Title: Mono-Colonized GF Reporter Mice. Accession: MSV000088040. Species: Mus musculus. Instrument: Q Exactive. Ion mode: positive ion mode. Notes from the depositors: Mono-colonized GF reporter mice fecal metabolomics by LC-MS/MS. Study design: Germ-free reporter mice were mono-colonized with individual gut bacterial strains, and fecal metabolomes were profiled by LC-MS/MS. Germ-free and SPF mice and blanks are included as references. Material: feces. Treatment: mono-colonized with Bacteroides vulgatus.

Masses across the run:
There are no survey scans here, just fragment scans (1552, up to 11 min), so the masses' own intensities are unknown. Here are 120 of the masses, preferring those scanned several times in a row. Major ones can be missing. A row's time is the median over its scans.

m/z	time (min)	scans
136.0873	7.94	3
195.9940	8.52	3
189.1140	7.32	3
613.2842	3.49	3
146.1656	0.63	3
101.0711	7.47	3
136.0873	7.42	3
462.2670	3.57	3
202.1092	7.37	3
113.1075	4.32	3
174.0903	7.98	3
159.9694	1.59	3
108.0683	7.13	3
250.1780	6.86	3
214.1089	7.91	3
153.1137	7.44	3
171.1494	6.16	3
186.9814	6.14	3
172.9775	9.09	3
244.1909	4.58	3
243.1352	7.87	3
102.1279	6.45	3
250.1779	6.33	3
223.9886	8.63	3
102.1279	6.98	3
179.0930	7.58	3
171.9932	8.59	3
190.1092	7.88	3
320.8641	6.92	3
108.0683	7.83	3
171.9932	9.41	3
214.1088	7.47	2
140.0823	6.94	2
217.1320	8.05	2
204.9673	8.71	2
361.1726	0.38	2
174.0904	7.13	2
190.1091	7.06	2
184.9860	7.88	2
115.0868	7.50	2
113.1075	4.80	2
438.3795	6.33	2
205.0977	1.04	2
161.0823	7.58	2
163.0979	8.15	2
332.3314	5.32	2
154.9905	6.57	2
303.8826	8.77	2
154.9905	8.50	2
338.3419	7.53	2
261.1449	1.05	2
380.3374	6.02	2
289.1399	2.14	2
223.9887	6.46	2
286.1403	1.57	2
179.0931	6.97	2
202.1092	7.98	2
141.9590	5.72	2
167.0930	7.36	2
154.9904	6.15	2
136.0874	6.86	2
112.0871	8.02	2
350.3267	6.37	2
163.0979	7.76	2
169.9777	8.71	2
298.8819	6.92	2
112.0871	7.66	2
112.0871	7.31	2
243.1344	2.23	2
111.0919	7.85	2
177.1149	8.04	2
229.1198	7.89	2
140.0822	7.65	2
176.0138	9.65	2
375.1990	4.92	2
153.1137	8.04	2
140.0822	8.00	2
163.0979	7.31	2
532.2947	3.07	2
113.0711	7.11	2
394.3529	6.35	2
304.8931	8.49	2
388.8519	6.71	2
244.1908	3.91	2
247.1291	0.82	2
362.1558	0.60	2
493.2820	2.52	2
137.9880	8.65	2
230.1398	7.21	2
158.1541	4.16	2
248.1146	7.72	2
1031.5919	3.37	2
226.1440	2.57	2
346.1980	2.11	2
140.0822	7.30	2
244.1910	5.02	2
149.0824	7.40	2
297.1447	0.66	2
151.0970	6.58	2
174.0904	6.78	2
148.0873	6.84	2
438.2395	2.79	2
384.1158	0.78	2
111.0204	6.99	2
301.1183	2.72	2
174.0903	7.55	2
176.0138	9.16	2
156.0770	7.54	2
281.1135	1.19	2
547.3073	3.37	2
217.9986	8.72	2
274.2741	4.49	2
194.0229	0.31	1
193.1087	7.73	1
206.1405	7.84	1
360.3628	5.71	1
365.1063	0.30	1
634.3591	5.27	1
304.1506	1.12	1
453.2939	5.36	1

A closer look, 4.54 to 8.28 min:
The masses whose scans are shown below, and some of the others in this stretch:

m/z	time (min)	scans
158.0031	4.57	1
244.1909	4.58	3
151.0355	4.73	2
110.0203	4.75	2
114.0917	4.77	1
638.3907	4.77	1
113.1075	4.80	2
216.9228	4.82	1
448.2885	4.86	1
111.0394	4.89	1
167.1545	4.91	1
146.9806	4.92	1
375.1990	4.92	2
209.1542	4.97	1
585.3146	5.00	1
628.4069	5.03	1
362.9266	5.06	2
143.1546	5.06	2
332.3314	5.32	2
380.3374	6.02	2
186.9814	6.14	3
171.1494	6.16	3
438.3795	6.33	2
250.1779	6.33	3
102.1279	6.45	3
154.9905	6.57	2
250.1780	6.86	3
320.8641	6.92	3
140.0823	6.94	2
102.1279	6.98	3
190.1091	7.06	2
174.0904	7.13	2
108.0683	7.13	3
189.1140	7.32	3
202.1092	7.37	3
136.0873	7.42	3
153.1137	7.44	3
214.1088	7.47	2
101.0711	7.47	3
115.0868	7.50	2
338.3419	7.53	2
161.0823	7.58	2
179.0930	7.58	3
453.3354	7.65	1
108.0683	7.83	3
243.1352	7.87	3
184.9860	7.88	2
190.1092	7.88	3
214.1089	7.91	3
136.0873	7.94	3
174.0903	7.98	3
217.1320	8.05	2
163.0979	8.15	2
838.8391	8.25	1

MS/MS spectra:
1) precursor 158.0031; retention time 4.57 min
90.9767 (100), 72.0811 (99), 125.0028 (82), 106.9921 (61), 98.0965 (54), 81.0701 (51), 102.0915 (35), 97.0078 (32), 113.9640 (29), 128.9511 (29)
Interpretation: No annotation.

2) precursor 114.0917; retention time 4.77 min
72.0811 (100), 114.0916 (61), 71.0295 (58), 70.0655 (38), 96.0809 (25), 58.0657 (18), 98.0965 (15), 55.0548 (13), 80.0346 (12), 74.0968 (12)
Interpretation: C6H12NO+; most likely C6H11NO as [M+H]+. No structure assigned.
Candidates for C6H11NO [M+H]+, with the chance of each: 0.08 3-iminohexan-2-one, CCCC(=N)C(C)=O; 0.05 2-Acetylpyrrolidine, CC(=O)C1CCCN1; 0.03 5-iminohexan-2-one, CC(=N)CCC(C)=O; 0.84 not listed
Peak formulas, by exact mass: 55.0548 C4H7+ (C2H5NO lost); 58.0657 C3H8N+ (C3H4O lost); 70.0655 C4H8N+ (C2H4O lost); 72.0811 C4H10N+ (C2H2O lost); 96.0809 C6H10N+ (H2O lost); 114.0916 C6H12NO+ precursor

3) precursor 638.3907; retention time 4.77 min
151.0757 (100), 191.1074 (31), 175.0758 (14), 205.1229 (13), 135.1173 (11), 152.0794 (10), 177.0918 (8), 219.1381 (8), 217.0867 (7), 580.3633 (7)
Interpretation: Ion formula probably C34H56NO10+. This scan alone may not settle the call.
Peak formulas, by exact mass: 135.1173 C10H15+; 151.0757 C9H11O2+; 175.0758 C11H11O2+; 177.0918 C11H13O2+; 191.1074 C12H15O2+; 205.1229 C13H17O2+; 217.0867 C13H13O3+; 219.1381 C14H19O2+

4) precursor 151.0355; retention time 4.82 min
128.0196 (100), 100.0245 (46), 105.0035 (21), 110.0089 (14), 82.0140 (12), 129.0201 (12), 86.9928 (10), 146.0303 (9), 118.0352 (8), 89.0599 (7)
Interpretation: Probably not a sample metabolite as such: magnesium adduct ion, MgC5H7N2O2+.

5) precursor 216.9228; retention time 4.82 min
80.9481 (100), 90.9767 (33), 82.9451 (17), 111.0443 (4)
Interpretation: Probably not a sample metabolite as such: salt cluster ion, C2O2ClF3Na3+.

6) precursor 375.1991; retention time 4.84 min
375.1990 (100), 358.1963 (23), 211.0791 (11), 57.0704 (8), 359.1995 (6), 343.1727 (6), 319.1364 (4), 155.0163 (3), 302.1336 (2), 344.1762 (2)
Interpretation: C22H31O3S+; most likely C22H30O3S as [M+H]+. No structure assigned.
Candidates for C22H30O3S [M+H]+, with the chance of each: 0.36 Cc1cc(O)c(C(C)(C)C)cc1S(=O)c1cc(C(C)(C)C)c(O)cc1C; 0.18 Cc1cc(S(=O)c2cc(C)c(O)c(C(C)(C)C)c2)cc(C(C)(C)C)c1O; 0.46 not listed
Peak formulas, by exact mass: 57.0704 C4H9+; 155.0163 C7H7O2S+; 211.0791 C11H15O2S+; 319.1364 C18H23O3S+ (C4H8 lost); 343.1727 C21H27O2S+ (CH4O lost); 358.1963 C22H30O2S+•; 375.1990 C22H31O3S+ precursor

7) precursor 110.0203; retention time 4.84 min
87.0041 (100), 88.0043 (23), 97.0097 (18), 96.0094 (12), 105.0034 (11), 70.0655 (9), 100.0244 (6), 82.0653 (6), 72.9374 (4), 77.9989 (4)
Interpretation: Reads as inorganic or metal-containing ion.

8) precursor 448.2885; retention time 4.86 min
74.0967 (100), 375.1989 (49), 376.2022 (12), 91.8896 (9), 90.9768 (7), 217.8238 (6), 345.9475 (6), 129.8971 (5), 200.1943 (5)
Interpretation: Fragments with one fitting formula: 74.0967 C4H12N+. Formula candidates: C26H42NO3S+ 0.37.

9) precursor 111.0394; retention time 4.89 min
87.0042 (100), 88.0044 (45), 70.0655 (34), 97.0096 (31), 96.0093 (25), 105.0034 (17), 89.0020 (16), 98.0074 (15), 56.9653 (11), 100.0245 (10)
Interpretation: Unknown.

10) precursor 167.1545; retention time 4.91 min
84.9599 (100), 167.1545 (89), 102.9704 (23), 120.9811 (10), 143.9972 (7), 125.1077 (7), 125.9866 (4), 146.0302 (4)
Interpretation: Ion formula probably C10H19N2+. The call may need more than this one scan. Much of the strong signal is not assigned to this ion.

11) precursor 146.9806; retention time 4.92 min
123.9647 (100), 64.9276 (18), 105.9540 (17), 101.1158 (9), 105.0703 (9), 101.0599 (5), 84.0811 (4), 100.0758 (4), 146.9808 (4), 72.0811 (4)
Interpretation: Reads as inorganic or metal-containing ion.

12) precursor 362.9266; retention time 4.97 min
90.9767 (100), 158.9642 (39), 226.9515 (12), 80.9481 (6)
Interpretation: Reads as salt cluster ion.

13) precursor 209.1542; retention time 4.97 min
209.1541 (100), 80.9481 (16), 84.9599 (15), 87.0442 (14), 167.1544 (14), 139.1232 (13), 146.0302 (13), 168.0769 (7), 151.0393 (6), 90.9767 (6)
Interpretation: Fragments with one fitting formula: 167.1544 C10H19N2+, 139.1232 C8H15N2+, 87.0442 C4H7O2+.

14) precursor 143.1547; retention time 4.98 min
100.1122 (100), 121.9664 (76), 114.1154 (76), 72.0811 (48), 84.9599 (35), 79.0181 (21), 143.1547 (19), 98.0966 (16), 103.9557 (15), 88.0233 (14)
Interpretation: C8H19N2+; most likely C8H18N2 as [M+H]+. No structure assigned.
Peak formulas, by exact mass: 72.0811 C4H10N+ (C4H9N lost); 98.0966 C6H12N+ (C2H7N lost); 100.1122 C6H14N+ (C2H5N lost); 143.1547 C8H19N2+ precursor

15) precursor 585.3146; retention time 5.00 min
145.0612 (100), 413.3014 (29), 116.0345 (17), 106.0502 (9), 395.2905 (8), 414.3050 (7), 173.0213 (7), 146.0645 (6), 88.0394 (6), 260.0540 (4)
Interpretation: C25H50N2O11P+; most likely C25H49N2O11P as [M+H]+. No structure assigned.
Candidates for C25H49N2O11P [M+H]+, with the chance of each: 0.15 CC(C)CCCCCCCCCCCC(O)CC(=O)NCC(=O)NC(COP(=O)(O)OCC(O)CO)C(=O)O (in silico); 0.85 not listed
Peak formulas, by exact mass: 88.0394 C3H6NO2+; 106.0502 C3H8NO3+; 116.0345 C4H6NO3+; 145.0612 C5H9N2O3+; 173.0213 C3H10O6P+; 260.0540 C6H15NO8P+; 395.2905 C22H39N2O4+; 413.3014 C22H41N2O5+

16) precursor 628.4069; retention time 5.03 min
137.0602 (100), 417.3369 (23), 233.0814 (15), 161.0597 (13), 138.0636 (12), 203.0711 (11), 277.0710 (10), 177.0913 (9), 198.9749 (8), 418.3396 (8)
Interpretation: Ion formula probably C33H58NO10+.
Peak formulas, by exact mass: 137.0602 C8H9O2+; 161.0597 C10H9O2+; 177.0913 C11H13O2+; 203.0711 C12H11O3+; 233.0814 C13H13O4+; 277.0710 C14H13O6+; 417.3369 C27H45O3+

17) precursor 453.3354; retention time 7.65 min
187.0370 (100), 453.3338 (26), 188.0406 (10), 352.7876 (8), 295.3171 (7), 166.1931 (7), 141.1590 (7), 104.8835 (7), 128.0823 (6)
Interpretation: Ion formula probably C28H46NaO3+. Another ion of the same compound would help confirm this.
Peak formulas, by exact mass: 187.0370 C9H8NaO3+; 453.3338 C28H46NaO3+ precursor

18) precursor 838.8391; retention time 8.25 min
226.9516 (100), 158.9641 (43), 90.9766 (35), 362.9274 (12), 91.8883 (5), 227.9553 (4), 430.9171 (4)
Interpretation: Reads as salt cluster ion. This scan alone may not settle the call.

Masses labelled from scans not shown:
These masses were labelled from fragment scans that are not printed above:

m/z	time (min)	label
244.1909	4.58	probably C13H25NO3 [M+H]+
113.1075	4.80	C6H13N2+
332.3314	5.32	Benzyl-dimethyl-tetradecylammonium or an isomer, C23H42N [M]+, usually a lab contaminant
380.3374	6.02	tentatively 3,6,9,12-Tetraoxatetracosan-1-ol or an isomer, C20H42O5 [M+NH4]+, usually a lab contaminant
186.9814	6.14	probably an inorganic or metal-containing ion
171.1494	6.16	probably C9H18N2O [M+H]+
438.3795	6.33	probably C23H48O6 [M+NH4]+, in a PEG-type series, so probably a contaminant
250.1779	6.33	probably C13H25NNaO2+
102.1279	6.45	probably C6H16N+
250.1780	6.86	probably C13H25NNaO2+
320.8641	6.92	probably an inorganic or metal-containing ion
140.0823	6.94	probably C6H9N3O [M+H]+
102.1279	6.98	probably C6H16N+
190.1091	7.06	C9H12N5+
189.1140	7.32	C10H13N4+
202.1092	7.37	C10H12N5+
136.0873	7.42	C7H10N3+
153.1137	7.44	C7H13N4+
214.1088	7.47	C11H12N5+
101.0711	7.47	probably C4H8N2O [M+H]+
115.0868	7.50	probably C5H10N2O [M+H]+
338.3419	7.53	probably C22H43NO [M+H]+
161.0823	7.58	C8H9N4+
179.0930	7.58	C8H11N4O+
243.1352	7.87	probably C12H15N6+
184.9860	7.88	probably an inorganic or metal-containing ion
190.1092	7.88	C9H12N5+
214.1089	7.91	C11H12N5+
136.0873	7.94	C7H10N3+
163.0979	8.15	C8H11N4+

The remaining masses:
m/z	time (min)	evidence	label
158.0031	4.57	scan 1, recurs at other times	unknown (perhaps background, or a peak's tail)
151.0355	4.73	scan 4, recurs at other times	probably a magnesium adduct ion (perhaps background, or a peak's tail)
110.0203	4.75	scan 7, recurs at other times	probably an inorganic or metal-containing ion (perhaps background, or a peak's tail)
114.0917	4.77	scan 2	probably C6H11NO [M+H]+
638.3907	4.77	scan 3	tentatively C34H56NO10+
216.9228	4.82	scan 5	probably a salt cluster ion
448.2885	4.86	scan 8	unknown
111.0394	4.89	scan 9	unknown
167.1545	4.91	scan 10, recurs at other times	tentatively C10H19N2+ (the spectrum may be mixed) (perhaps background, or a peak's tail)
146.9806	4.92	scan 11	probably an inorganic or metal-containing ion
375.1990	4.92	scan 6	probably C22H30O3S [M+H]+
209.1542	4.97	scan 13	unknown
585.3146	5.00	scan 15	probably C25H49N2O11P [M+H]+
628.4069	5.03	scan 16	tentatively C33H58NO10+
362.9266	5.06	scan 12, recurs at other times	probably a salt cluster ion (perhaps background, or a peak's tail)
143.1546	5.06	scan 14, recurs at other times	probably C8H18N2 [M+H]+ (perhaps background, or a peak's tail)
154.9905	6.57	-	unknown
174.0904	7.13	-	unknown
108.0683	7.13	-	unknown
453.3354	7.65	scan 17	tentatively C28H46NaO3+
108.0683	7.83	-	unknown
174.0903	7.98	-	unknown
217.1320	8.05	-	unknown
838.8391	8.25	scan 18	probably a salt cluster ion